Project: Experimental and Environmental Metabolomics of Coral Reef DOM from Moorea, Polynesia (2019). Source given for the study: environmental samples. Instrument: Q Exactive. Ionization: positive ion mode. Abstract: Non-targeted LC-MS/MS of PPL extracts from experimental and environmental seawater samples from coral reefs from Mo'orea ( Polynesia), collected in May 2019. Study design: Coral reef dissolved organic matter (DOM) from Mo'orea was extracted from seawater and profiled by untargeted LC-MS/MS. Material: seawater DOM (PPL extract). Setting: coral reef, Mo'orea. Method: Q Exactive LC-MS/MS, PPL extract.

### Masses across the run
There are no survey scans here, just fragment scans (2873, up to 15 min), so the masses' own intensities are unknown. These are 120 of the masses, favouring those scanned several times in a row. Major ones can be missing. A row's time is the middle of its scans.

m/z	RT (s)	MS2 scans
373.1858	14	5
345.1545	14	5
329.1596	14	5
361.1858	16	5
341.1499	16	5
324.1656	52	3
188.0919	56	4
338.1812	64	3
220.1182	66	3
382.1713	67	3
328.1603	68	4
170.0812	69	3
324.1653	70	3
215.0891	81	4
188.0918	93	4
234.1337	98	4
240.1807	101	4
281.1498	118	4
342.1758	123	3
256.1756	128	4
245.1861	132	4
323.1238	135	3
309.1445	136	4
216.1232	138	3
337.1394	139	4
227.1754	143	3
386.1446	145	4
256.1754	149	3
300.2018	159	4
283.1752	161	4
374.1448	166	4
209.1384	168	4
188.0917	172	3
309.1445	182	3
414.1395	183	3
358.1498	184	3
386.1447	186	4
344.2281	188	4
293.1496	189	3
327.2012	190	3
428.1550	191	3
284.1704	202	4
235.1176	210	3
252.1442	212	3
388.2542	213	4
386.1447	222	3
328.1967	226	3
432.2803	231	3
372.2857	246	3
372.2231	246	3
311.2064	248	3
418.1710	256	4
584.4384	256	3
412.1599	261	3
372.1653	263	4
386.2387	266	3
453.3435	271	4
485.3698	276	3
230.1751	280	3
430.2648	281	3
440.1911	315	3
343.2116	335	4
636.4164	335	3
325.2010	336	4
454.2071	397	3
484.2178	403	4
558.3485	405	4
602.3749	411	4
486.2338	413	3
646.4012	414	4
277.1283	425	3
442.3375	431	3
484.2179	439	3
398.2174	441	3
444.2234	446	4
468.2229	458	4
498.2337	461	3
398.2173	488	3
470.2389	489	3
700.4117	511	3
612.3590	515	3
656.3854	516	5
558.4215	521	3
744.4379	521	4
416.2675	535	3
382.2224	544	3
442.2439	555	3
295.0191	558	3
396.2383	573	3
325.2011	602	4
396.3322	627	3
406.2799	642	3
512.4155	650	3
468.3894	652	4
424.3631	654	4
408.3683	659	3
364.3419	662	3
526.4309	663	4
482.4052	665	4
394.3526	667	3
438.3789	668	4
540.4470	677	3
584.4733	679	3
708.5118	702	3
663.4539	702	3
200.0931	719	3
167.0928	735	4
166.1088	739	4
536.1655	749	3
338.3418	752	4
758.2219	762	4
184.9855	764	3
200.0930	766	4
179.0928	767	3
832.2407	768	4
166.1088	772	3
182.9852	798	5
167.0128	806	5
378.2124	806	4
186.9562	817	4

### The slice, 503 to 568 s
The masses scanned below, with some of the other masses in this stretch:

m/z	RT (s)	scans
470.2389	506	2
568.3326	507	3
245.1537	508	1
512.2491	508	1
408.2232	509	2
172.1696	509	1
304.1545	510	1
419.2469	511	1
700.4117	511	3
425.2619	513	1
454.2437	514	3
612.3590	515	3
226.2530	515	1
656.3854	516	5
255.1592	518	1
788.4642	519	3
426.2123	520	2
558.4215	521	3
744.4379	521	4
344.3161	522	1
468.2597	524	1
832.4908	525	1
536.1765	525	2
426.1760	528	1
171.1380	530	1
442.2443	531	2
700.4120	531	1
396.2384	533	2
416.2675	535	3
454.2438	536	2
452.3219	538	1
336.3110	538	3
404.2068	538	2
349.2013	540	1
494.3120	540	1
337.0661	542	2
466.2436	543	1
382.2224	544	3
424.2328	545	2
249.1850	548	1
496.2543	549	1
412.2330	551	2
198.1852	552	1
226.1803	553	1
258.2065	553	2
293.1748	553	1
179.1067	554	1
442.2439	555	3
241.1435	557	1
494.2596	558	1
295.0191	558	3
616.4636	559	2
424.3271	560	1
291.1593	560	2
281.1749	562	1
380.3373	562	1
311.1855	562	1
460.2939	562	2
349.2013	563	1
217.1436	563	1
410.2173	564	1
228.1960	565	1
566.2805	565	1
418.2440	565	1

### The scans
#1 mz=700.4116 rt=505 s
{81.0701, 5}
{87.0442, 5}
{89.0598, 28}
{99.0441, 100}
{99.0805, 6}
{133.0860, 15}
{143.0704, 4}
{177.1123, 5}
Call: Ion C32H62NO15+, likely [M+NH4]+ of C32H58O15; structure open.
Annotated peaks:
- 177.1123 = C8H17O4+
- 143.0704 = C7H11O3+
- 133.0860 = C6H13O3+
- 99.0805 = C6H11O+
- 99.0441 = C5H7O2+
- 89.0598 = C4H9O2+
- 87.0442 = C4H7O2+
- 81.0701 = C6H9+

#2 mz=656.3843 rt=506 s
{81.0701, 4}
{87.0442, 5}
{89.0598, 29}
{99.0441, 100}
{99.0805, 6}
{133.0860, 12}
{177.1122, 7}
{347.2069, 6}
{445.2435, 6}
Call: Ion C30H58NO14+, likely [M+NH4]+ of C30H54O14; structure open. Likely class: Carboxylic acids and derivatives.
Annotated peaks:
- 347.2069 = C17H31O7+
- 177.1122 = C8H17O4+
- 133.0860 = C6H13O3+
- 99.0805 = C6H11O+
- 99.0441 = C5H7O2+
- 89.0598 = C4H9O2+
- 87.0442 = C4H7O2+
- 81.0701 = C6H9+

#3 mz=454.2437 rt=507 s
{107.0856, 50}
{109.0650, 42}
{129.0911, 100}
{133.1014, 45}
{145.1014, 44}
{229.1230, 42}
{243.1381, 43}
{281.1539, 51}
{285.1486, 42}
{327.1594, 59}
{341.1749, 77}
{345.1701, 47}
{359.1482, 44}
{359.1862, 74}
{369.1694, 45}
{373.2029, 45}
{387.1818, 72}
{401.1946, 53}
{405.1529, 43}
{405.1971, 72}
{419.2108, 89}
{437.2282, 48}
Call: Ion C23H36NO8+, likely [M+NH4]+ of C23H32O8; structure open.
Annotated peaks:
- 369.1694 = C22H25O5+
- 359.1862 = C21H27O5+
- 359.1482 = C20H23O6+
- 345.1701 = C20H25O5+
- 341.1749 = C21H25O4+
- 327.1594 = C20H23O4+
- 243.1381 = C16H19O2+
- 229.1230 = C15H17O2+
- 145.1014 = C11H13+
- 133.1014 = C10H13+
- 129.0911 = C7H13O2+
- 109.0650 = C7H9O+
- 107.0856 = C8H11+

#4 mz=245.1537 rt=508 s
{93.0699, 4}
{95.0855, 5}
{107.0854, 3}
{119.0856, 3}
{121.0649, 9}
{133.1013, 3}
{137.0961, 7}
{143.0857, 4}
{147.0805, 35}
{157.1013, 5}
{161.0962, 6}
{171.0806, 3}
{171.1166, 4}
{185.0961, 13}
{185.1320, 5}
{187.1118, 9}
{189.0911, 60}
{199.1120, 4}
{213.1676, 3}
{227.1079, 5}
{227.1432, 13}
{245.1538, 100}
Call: Ion formula C16H21O2+; adduct and structure open.
Annotated peaks:
- 245.1538 = C16H21O2+ precursor
- 227.1432 = C16H19O+ loss of H2O
- 199.1120 = C14H15O+ loss of C2H6O
- 189.0911 = C12H13O2+ loss of C4H8
- 187.1118 = C13H15O+ loss of C3H6O
- 185.1320 = C14H17+ loss of C2H4O2
- 185.0961 = C13H13O+ loss of C3H8O
- 171.1166 = C13H15+ loss of C3H6O2
- 171.0806 = C12H11O+ loss of C4H10O
- 161.0962 = C11H13O+ loss of C5H8O
- 157.1013 = C12H13+ loss of C4H8O2
- 147.0805 = C10H11O+ loss of C6H10O
- 143.0857 = C11H11+ loss of C5H10O2
- 137.0961 = C9H13O+ loss of C7H8O
- 133.1013 = C10H13+ loss of C6H8O2
- 121.0649 = C8H9O+ loss of C8H12O
- 119.0856 = C9H11+ loss of C7H10O2
- 107.0854 = C8H11+ loss of C8H10O2
- 95.0855 = C7H11+ loss of C9H10O2
- 93.0699 = C7H9+ loss of C9H12O2

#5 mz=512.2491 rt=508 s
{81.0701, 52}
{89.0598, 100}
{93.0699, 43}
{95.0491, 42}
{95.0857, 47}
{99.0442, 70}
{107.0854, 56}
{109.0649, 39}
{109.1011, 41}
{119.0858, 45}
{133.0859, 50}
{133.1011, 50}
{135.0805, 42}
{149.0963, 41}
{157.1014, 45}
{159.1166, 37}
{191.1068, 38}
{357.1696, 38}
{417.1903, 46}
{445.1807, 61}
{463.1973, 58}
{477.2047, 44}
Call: Ion C25H38NO10+, likely [M+NH4]+ of C25H34O10; structure open.
Annotated peaks:
- 463.1973 = C24H31O9+
- 417.1903 = C23H29O7+
- 191.1068 = C12H15O2+
- 159.1166 = C12H15+
- 157.1014 = C12H13+
- 149.0963 = C10H13O+
- 135.0805 = C9H11O+
- 133.1011 = C10H13+
- 133.0859 = C6H13O3+
- 119.0858 = C9H11+
- 109.1011 = C8H13+
- 109.0649 = C7H9O+
- 107.0854 = C8H11+
- 99.0442 = C5H7O2+
- 95.0857 = C7H11+
- 95.0491 = C6H7O+
- 93.0699 = C7H9+
- 89.0598 = C4H9O2+
- 81.0701 = C6H9+

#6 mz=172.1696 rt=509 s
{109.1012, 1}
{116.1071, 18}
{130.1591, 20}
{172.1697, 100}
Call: Ion C10H22NO+, likely [M+H]+ of C10H21NO; structure open. Likely class: Carboxylic acids and derivatives.
Annotated peaks:
- 172.1697 = C10H22NO+ precursor
- 130.1591 = C8H20N+ loss of C2H2O
- 116.1071 = C6H14NO+ loss of C4H8
- 109.1012 = C8H13+
Candidates for C10H21NO [M+H]+, with the chance of each:
- N,N-Dibutylacetamide, CCCCN(CCCC)C(C)=O: 0.17
- not listed: 0.83

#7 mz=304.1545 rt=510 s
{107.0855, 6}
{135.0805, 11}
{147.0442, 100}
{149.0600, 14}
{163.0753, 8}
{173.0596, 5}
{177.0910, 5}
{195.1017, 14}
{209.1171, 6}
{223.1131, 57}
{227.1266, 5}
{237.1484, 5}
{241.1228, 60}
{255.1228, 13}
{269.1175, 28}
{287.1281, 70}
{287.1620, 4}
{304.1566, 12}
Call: Ion C17H22NO4+, likely [M+NH4]+ of C17H18O4; structure open.
Annotated peaks:
- 304.1566 = C17H22NO4+ precursor
- 287.1281 = C17H19O4+ loss of NH3
- 269.1175 = C17H17O3+ loss of H2O + NH3
- 241.1228 = C16H17O2+ loss of CH5NO2
- 237.1484 = C14H21O3+ loss of C3HNO
- 209.1171 = C12H17O3+ loss of C5H5NO
- 195.1017 = C11H15O3+ loss of C6H7NO
- 177.0910 = C11H13O2+ loss of C6H9NO2
- 173.0596 = C11H9O2+ loss of C6H13NO2
- 163.0753 = C10H11O2+ loss of C7H11NO2
- 149.0600 = C9H9O2+ loss of C8H13NO2
- 147.0442 = C9H7O2+ loss of C8H15NO2
- 135.0805 = C9H11O+ loss of C8H11NO3
- 107.0855 = C8H11+ loss of C9H11NO4

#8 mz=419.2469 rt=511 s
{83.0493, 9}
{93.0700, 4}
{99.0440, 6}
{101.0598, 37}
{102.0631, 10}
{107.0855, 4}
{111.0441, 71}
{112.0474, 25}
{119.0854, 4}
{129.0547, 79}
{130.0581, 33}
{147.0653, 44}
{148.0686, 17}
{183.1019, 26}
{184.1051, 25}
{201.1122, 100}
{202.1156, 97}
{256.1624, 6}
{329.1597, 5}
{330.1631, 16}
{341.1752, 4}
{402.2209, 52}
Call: Likely magnesium adduct ion: MgC17H37N3O7+.

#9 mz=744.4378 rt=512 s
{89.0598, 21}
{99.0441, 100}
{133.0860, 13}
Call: Ion C34H66NO16+, likely [M+NH4]+ of C34H62O16; structure open.
Annotated peaks:
- 133.0860 = C6H13O3+
- 99.0441 = C5H7O2+
- 89.0598 = C4H9O2+

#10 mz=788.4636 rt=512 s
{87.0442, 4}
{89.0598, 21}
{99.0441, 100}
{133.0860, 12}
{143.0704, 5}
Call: Ion C36H70NO17+, likely [M+NH4]+ of C36H66O17; structure open.
Annotated peaks:
- 143.0704 = C7H11O3+
- 133.0860 = C6H13O3+
- 99.0441 = C5H7O2+
- 89.0598 = C4H9O2+
- 87.0442 = C4H7O2+

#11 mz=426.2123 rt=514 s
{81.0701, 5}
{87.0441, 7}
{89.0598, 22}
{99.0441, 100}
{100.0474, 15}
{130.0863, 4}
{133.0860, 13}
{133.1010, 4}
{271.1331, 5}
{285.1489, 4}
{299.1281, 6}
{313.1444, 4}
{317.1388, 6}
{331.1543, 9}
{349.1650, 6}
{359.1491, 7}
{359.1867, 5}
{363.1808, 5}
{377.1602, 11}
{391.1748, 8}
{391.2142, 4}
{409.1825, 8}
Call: Ion C21H32NO8+, likely [M+NH4]+ of C21H28O8; structure open. A better scan would help confirm this.
Annotated peaks:
- 391.1748 = C21H27O7+ loss of H2O + NH3
- 377.1602 = C20H25O7+
- 363.1808 = C20H27O6+ loss of CH5NO2
- 359.1491 = C20H23O6+
- 349.1650 = C19H25O6+ loss of C2H7NO2
- 331.1543 = C19H23O5+
- 317.1388 = C18H21O5+
- 313.1444 = C19H21O4+
- 299.1281 = C18H19O4+
- 285.1489 = C18H21O3+
- 133.1010 = C10H13+
- 133.0860 = C6H13O3+
- 99.0441 = C5H7O2+
- 89.0598 = C4H9O2+
- 87.0441 = C4H7O2+
- 81.0701 = C6H9+

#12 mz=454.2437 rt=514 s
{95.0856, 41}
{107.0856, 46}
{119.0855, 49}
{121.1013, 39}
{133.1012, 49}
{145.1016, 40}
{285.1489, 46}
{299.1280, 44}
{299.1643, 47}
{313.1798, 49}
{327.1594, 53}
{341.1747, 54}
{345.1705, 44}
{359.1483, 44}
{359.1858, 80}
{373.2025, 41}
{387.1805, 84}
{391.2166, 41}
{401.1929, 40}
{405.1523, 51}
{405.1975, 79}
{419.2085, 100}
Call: Ion C23H36NO8+, likely [M+NH4]+ of C23H32O8; structure open. Likely class: Prenol lipids.
Annotated peaks:
- 387.1805 = C22H27O6+
- 359.1858 = C21H27O5+
- 359.1483 = C20H23O6+
- 345.1705 = C20H25O5+
- 341.1747 = C21H25O4+
- 327.1594 = C20H23O4+
- 313.1798 = C20H25O3+
- 145.1016 = C11H13+
- 133.1012 = C10H13+
- 121.1013 = C9H13+
- 119.0855 = C9H11+
- 107.0856 = C8H11+
- 95.0856 = C7H11+

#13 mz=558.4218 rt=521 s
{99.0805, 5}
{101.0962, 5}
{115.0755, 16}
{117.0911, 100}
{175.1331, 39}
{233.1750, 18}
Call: [M+NH4]+ of C27H56O10; best candidate, uncertain: PPG (9), CC(O)COC(C)COC(C)COC(C)COC(C)COC(C)COC(C)COC(C)COC(C)CO. Likely class: Organooxygen compounds.
Annotated peaks:
- 233.1750 = C12H25O4+
- 175.1331 = C9H19O3+
- 117.0911 = C6H13O2+
- 115.0755 = C6H11O2+
- 101.0962 = C6H13O+
- 99.0805 = C6H11O+
Candidates for C27H56O10 [M+NH4]+, with the chance of each:
- PPG (9), CC(O)COC(C)COC(C)COC(C)COC(C)COC(C)COC(C)COC(C)COC(C)CO: 0.67
- not listed: 0.33

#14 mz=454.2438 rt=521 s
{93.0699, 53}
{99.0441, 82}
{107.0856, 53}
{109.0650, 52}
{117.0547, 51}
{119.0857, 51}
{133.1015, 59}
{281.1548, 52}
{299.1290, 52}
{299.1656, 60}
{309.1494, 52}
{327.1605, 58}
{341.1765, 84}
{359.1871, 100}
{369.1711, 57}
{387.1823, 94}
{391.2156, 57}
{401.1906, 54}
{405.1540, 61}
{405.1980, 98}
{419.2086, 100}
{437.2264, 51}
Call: Ion C23H36NO8+, likely [M+NH4]+ of C23H32O8; structure open.

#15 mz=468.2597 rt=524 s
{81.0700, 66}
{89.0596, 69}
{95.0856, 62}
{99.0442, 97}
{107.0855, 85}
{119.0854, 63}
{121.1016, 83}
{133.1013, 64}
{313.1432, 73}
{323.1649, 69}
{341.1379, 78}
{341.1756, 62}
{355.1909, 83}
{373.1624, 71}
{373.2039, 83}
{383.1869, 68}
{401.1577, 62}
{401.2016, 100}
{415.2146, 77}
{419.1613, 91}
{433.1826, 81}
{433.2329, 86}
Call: Ion C24H38NO8+, likely [M+NH4]+ of C24H34O8; structure open.
Annotated peaks:
- 355.1909 = C22H27O4+
- 341.1756 = C21H25O4+
- 323.1649 = C21H23O3+
- 133.1013 = C10H13+
- 121.1016 = C9H13+
- 119.0854 = C9H11+
- 107.0855 = C8H11+
- 99.0442 = C5H7O2+
- 95.0856 = C7H11+
- 89.0596 = C4H9O2+
- 81.0700 = C6H9+

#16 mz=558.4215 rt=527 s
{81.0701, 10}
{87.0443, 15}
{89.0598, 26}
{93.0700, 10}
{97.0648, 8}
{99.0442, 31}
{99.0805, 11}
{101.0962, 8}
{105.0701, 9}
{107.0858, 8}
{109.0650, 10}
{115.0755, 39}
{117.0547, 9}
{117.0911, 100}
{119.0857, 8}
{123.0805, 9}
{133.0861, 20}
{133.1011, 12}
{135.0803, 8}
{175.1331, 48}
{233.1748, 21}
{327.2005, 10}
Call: [M+NH4]+ of C27H56O10, probably PPG (9), CC(O)COC(C)COC(C)COC(C)COC(C)COC(C)COC(C)COC(C)COC(C)CO.
Annotated peaks:
- 233.1748 = C12H25O4+
- 175.1331 = C9H19O3+
- 135.0803 = C9H11O+
- 133.1011 = C10H13+
- 133.0861 = C6H13O3+
- 123.0805 = C8H11O+
- 119.0857 = C9H11+
- 117.0911 = C6H13O2+
- 117.0547 = C5H9O3+
- 115.0755 = C6H11O2+
- 109.0650 = C7H9O+
- 107.0858 = C8H11+
- 105.0701 = C8H9+
- 101.0962 = C6H13O+
- 99.0805 = C6H11O+
- 99.0442 = C5H7O2+
- 97.0648 = C6H9O+
- 93.0700 = C7H9+
- 89.0598 = C4H9O2+ from *COC(C)CO
- 87.0443 = C4H7O2+
- 81.0701 = C6H9+
Candidates for C27H56O10 [M+NH4]+, with the chance of each:
- PPG (9), CC(O)COC(C)COC(C)COC(C)COC(C)COC(C)COC(C)COC(C)COC(C)CO: 0.78
- not listed: 0.22

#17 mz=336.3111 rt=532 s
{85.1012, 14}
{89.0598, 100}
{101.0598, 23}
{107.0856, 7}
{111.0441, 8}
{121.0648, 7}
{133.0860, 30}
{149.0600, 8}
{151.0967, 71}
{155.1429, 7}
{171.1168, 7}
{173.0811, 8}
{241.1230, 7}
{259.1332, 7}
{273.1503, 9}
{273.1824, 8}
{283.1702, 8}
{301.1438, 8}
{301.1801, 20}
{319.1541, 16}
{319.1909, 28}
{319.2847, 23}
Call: [M+NH4]+ of C18H38O4; probably Triethylene Glycol Monododecyl Ether, CCCCCCCCCCCCOCCOCCOCCO or a near isomer. Likely class: Organooxygen compounds.
Annotated peaks:
- 319.2847 = C18H39O4+ loss of NH3
- 155.1429 = C10H19O+
- 151.0967 = C6H15O4+ loss of C12H27N
- 107.0856 = C8H11+
- 101.0598 = C5H9O2+
- 85.1012 = C6H13+
Candidates for C18H38O4 [M+NH4]+, with the chance of each:
- Triethylene Glycol Monododecyl Ether, CCCCCCCCCCCCOCCOCCOCCO: 0.45
- not listed: 0.55

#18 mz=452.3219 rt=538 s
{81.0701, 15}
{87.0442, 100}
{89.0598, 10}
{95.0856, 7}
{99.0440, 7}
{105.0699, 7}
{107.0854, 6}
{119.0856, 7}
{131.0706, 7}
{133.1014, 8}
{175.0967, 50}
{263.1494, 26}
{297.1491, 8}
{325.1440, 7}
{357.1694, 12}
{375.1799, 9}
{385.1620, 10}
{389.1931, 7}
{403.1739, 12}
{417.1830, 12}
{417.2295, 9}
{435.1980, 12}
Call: Ion C22H46NO8+, likely [M+NH4]+ of C22H42O8; structure open.
Annotated peaks:
- 263.1494 = C12H23O6+ loss of C10H23NO2
- 175.0967 = C8H15O4+
- 133.1014 = C10H13+
- 131.0706 = C6H11O3+
- 119.0856 = C9H11+
- 107.0854 = C8H11+
- 105.0699 = C8H9+
- 99.0440 = C5H7O2+
- 95.0856 = C7H11+
- 89.0598 = C4H9O2+
- 87.0442 = C4H7O2+
- 81.0701 = C6H9+

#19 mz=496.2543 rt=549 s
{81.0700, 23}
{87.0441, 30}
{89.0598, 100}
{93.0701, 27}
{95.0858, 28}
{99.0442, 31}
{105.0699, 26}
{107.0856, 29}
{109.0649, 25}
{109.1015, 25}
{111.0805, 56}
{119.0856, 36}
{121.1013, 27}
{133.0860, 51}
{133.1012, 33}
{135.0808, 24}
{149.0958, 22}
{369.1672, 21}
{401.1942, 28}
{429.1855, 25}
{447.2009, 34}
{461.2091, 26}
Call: Best ion formula, uncertain: C25H38NO9+.
Annotated peaks:
- 447.2009 = C24H31O8+
- 149.0958 = C10H13O+
- 135.0808 = C9H11O+
- 133.1012 = C10H13+
- 133.0860 = C6H13O3+
- 121.1013 = C9H13+
- 119.0856 = C9H11+
- 111.0805 = C7H11O+
- 109.1015 = C8H13+
- 109.0649 = C7H9O+
- 107.0856 = C8H11+
- 105.0699 = C8H9+
- 99.0442 = C5H7O2+
- 95.0858 = C7H11+
- 93.0701 = C7H9+
- 89.0598 = C4H9O2+
- 87.0441 = C4H7O2+
- 81.0700 = C6H9+

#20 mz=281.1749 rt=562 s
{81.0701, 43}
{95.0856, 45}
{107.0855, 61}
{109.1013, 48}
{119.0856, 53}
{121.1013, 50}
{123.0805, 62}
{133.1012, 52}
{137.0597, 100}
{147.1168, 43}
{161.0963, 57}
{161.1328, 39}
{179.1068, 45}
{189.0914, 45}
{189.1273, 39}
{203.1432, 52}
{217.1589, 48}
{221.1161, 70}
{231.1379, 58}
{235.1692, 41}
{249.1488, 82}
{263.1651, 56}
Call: Ion formula C16H25O4+; adduct and structure open.
Annotated peaks:
- 263.1651 = C16H23O3+ loss of H2O
- 249.1488 = C15H21O3+ loss of CH4O
- 235.1692 = C15H23O2+ loss of CH2O2
- 231.1379 = C15H19O2+
- 217.1589 = C15H21O+ loss of CH2O2 + H2O
- 203.1432 = C14H19O+ loss of C2H6O3
- 189.1273 = C13H17O+ loss of C3H8O3
- 179.1068 = C11H15O2+ loss of C5H10O2
- 161.1328 = C12H17+ loss of C4H8O4
- 161.0963 = C11H13O+ loss of C5H12O3
- 147.1168 = C11H15+ loss of C5H10O4
- 137.0597 = C8H9O2+ loss of C8H16O2
- 133.1012 = C10H13+ loss of C6H12O4
- 123.0805 = C8H11O+ loss of C8H14O3
- 121.1013 = C9H13+ loss of C7H12O4
- 119.0856 = C9H11+ loss of C7H14O4
- 109.1013 = C8H13+ loss of C8H12O4
- 107.0855 = C8H11+ loss of C8H14O4
- 95.0856 = C7H11+ loss of C9H14O4
- 81.0701 = C6H9+

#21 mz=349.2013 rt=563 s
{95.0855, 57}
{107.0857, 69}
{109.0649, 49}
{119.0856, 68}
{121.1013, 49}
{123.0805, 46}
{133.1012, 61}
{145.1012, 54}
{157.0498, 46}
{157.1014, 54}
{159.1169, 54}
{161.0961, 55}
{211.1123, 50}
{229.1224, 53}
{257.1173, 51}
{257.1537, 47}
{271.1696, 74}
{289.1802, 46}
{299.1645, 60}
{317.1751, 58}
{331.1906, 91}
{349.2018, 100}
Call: Ion formula C20H29O5+; adduct and structure open.
Annotated peaks:
- 349.2018 = C20H29O5+ precursor
- 331.1906 = C20H27O4+ loss of H2O
- 317.1751 = C19H25O4+ loss of CH4O
- 299.1645 = C19H23O3+
- 289.1802 = C18H25O3+ loss of C2H4O2
- 271.1696 = C18H23O2+ loss of C2H6O3
- 257.1537 = C17H21O2+ loss of C3H8O3
- 229.1224 = C15H17O2+ loss of C5H12O3
- 161.0961 = C11H13O+ loss of C9H16O4
- 159.1169 = C12H15+ loss of C8H14O5
- 157.1014 = C12H13+ loss of C8H16O5
- 157.0498 = C7H9O4+ loss of C13H20O
- 145.1012 = C11H13+
- 133.1012 = C10H13+
- 123.0805 = C8H11O+
- 121.1013 = C9H13+
- 119.0856 = C9H11+
- 109.0649 = C7H9O+
- 107.0857 = C8H11+
- 95.0855 = C7H11+

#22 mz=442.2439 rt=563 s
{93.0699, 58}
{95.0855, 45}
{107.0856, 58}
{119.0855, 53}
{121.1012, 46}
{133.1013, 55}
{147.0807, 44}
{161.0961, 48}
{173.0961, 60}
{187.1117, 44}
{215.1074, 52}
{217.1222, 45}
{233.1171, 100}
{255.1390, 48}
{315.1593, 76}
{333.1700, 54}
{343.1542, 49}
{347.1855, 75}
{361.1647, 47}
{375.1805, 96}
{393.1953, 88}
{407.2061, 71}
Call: Ion C22H36NO8+, likely [M+NH4]+ of C22H32O8; structure open.
Annotated peaks:
- 407.2061 = C22H31O7+ loss of H2O + NH3
- 375.1805 = C21H27O6+
- 361.1647 = C20H25O6+
- 347.1855 = C20H27O5+
- 343.1542 = C20H23O5+
- 333.1700 = C19H25O5+
- 315.1593 = C19H23O4+
- 233.1171 = C14H17O3+
- 217.1222 = C14H17O2+
- 215.1074 = C14H15O2+
- 187.1117 = C13H15O+
- 173.0961 = C12H13O+
- 161.0961 = C11H13O+
- 147.0807 = C10H11O+
- 133.1013 = C10H13+
- 121.1012 = C9H13+
- 119.0855 = C9H11+
- 107.0856 = C8H11+
- 95.0855 = C7H11+
- 93.0699 = C7H9+

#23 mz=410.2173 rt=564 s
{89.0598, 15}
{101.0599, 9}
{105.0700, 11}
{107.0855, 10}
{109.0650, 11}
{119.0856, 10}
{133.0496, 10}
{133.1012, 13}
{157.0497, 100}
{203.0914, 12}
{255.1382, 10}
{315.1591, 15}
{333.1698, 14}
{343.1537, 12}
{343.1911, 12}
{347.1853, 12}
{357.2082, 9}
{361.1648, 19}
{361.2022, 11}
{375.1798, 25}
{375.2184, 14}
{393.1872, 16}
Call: Ion C21H32NO7+, likely [M+NH4]+ of C21H28O7; structure open.
Annotated peaks:
- 375.1798 = C21H27O6+ loss of H2O + NH3
- 361.1648 = C20H25O6+
- 347.1853 = C20H27O5+ loss of CH5NO2
- 343.1537 = C20H23O5+
- 333.1698 = C19H25O5+ loss of C2H7NO2
- 315.1591 = C19H23O4+
- 203.0914 = C9H15O5+
- 157.0497 = C7H9O4+
- 133.1012 = C10H13+
- 133.0496 = C5H9O4+
- 119.0856 = C9H11+
- 109.0650 = C7H9O+
- 107.0855 = C8H11+
- 105.0700 = C8H9+
- 101.0599 = C5H9O2+
- 89.0598 = C4H9O2+

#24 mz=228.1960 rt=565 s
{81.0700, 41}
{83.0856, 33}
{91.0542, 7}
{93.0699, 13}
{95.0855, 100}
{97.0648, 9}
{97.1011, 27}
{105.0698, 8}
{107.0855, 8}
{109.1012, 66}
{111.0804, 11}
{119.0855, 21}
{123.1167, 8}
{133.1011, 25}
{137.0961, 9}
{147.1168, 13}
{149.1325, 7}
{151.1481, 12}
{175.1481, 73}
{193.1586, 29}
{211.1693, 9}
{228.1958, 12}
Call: Ion formula C13H26NO2+; adduct and structure open. Likely class: Fatty Acyls.
Annotated peaks:
- 228.1958 = C13H26NO2+ precursor
- 211.1693 = C13H23O2+ loss of NH3
- 193.1586 = C13H21O+ loss of H2O + NH3
- 175.1481 = C13H19+ loss of 2 H2O + NH3
- 151.1481 = C11H19+ loss of C2H7NO2
- 149.1325 = C11H17+
- 147.1168 = C11H15+
- 133.1011 = C10H13+
- 123.1167 = C9H15+ loss of C4H11NO2
- 119.0855 = C9H11+
- 111.0804 = C7H11O+ loss of C6H15NO
- 109.1012 = C8H13+ loss of C5H13NO2
- 107.0855 = C8H11+
- 105.0698 = C8H9+
- 97.1011 = C7H13+ loss of C6H13NO2
- 97.0648 = C6H9O+ loss of C7H17NO
- 95.0855 = C7H11+ loss of C6H15NO2
- 93.0699 = C7H9+
- 91.0542 = C7H7+
- 83.0856 = C6H11+ loss of C7H15NO2
- 81.0700 = C6H9+ loss of C7H17NO2

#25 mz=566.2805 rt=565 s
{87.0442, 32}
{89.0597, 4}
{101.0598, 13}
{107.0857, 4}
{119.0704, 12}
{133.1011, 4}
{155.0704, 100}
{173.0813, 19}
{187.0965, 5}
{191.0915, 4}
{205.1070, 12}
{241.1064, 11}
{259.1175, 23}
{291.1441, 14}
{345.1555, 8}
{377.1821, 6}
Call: Ion C25H44NO13+, likely [M+NH4]+ of C25H40O13; structure open.
Annotated peaks:
- 345.1555 = C16H25O8+
- 291.1441 = C13H23O7+
- 259.1175 = C12H19O6+
- 241.1064 = C12H17O5+
- 205.1070 = C9H17O5+
- 191.0915 = C8H15O5+
- 187.0965 = C9H15O4+
- 173.0813 = C8H13O4+
- 155.0704 = C8H11O3+
- 133.1011 = C10H13+
- 119.0704 = C5H11O3+
- 107.0857 = C8H11+
- 101.0598 = C5H9O2+
- 89.0597 = C4H9O2+
- 87.0442 = C4H7O2+
Candidates for C25H40O13 [M+NH4]+, with the chance of each:
- COC(=O)CC(C)OC(=O)CC(C)OC(=O)CC(C)OC(=O)CC(C)OC(=O)CC(C)OC(=O)CC(C)O (in silico): 0.16
- not listed: 0.84

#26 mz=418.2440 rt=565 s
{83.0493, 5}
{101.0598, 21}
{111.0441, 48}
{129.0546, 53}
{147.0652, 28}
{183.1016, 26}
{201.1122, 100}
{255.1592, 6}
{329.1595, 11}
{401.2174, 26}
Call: Tentative: (AA-BD)2 cylic (C20H32O8, [M+NH4]+), O=C1CCCCC(=O)OCCCCOC(=O)CCCCC(=O)OCCCCO1, or a close isomer.
Annotated peaks:
- 401.2174 = C20H33O8+ loss of NH3
- 255.1592 = C14H23O4+ loss of C6H13NO4
- 201.1122 = C10H17O4+
- 183.1016 = C10H15O3+
- 147.0652 = C6H11O4+
- 129.0546 = C6H9O3+
- 111.0441 = C6H7O2+
- 101.0598 = C5H9O2+
- 83.0493 = C5H7O+

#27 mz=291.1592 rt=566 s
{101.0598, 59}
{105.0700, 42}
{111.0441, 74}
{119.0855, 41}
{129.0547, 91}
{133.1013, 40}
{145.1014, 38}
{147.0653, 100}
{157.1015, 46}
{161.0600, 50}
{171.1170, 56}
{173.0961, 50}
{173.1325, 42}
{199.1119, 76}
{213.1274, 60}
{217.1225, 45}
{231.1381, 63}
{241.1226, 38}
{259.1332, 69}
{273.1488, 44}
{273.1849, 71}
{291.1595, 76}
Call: Ion formula C17H23O4+; adduct and structure open.
Annotated peaks:
- 291.1595 = C17H23O4+ precursor
- 273.1488 = C17H21O3+ loss of H2O
- 259.1332 = C16H19O3+ loss of CH4O
- 241.1226 = C16H17O2+
- 231.1381 = C15H19O2+ loss of C2H4O2
- 217.1225 = C14H17O2+ loss of C3H6O2
- 213.1274 = C15H17O+ loss of C2H6O3
- 199.1119 = C14H15O+ loss of C3H8O3
- 173.1325 = C13H17+ loss of C4H6O4
- 173.0961 = C12H13O+ loss of C5H10O3
- 171.1170 = C13H15+ loss of C4H8O4
- 161.0600 = C10H9O2+ loss of C7H14O2
- 157.1015 = C12H13+ loss of C5H10O4
- 147.0653 = C6H11O4+ loss of C11H12
- 145.1014 = C11H13+ loss of C6H10O4
- 133.1013 = C10H13+ loss of C7H10O4
- 129.0547 = C6H9O3+ loss of C11H14O
- 119.0855 = C9H11+ loss of C8H12O4
- 111.0441 = C6H7O2+ loss of C11H16O2
- 105.0700 = C8H9+ loss of C9H14O4
- 101.0598 = C5H9O2+ loss of C12H14O2

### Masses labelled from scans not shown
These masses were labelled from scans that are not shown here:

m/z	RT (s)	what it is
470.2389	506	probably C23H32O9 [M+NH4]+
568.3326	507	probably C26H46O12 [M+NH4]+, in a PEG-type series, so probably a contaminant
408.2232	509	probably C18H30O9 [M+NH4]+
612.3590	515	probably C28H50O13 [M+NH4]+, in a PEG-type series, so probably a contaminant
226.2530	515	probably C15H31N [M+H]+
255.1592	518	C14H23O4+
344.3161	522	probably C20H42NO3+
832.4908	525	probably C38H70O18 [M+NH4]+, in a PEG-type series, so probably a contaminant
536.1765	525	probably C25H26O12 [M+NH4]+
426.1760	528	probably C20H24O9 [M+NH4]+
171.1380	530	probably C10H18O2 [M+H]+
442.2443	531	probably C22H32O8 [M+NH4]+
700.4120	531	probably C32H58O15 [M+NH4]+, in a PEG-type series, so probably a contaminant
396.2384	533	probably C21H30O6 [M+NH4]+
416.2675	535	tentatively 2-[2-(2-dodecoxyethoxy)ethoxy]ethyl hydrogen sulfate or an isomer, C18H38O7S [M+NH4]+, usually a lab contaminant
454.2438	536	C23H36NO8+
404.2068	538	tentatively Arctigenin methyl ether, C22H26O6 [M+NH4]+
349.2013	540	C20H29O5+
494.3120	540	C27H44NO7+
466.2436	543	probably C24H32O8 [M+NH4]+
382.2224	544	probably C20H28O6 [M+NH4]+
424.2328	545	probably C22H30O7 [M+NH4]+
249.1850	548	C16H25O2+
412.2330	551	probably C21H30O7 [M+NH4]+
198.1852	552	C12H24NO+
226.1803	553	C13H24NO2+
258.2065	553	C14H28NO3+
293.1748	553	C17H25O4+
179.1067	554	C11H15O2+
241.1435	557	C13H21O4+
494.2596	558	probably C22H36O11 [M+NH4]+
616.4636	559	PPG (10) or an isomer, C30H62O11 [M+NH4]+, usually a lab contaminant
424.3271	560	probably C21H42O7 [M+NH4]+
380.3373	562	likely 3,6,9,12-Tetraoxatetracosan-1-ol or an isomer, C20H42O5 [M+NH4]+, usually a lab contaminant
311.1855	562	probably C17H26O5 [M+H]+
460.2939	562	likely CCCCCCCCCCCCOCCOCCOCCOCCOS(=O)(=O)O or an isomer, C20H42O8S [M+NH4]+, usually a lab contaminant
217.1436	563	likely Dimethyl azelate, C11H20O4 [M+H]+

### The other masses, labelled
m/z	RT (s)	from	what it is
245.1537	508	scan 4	C16H21O2+
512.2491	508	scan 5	probably C25H34O10 [M+NH4]+
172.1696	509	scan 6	probably C10H21NO [M+H]+
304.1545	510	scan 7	probably C17H18O4 [M+NH4]+
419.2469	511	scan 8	probably a magnesium adduct ion
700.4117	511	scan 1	probably C32H58O15 [M+NH4]+, in a PEG-type series, so probably a contaminant
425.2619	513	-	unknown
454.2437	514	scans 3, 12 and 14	probably C23H32O8 [M+NH4]+
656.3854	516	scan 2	probably C30H54O14 [M+NH4]+, in a PEG-type series, so probably a contaminant
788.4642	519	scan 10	probably C36H66O17 [M+NH4]+, in a PEG-type series, so probably a contaminant
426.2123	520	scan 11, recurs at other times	probably C21H28O8 [M+NH4]+ (perhaps background, or a peak's tail)
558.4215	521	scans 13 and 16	likely PPG (9), C27H56O10 [M+NH4]+, usually a lab contaminant
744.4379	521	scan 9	probably C34H62O16 [M+NH4]+, in a PEG-type series, so probably a contaminant
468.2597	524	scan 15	probably C24H34O8 [M+NH4]+
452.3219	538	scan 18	probably C22H42O8 [M+NH4]+
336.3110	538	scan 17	likely Triethylene Glycol Monododecyl Ether or an isomer, C18H38O4 [M+NH4]+, usually a lab contaminant
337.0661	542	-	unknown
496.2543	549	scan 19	tentatively C25H38NO9+
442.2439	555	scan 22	probably C22H32O8 [M+NH4]+
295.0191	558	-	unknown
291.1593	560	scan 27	C17H23O4+
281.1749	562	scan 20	C16H25O4+
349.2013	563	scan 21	C20H29O5+
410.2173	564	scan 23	probably C21H28O7 [M+NH4]+
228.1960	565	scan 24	C13H26NO2+
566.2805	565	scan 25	probably C25H40O13 [M+NH4]+
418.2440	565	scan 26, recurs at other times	tentatively (AA-BD)2 cylic or an isomer, C20H32O8 [M+NH4]+, usually a lab contaminant (perhaps background, or a peak's tail)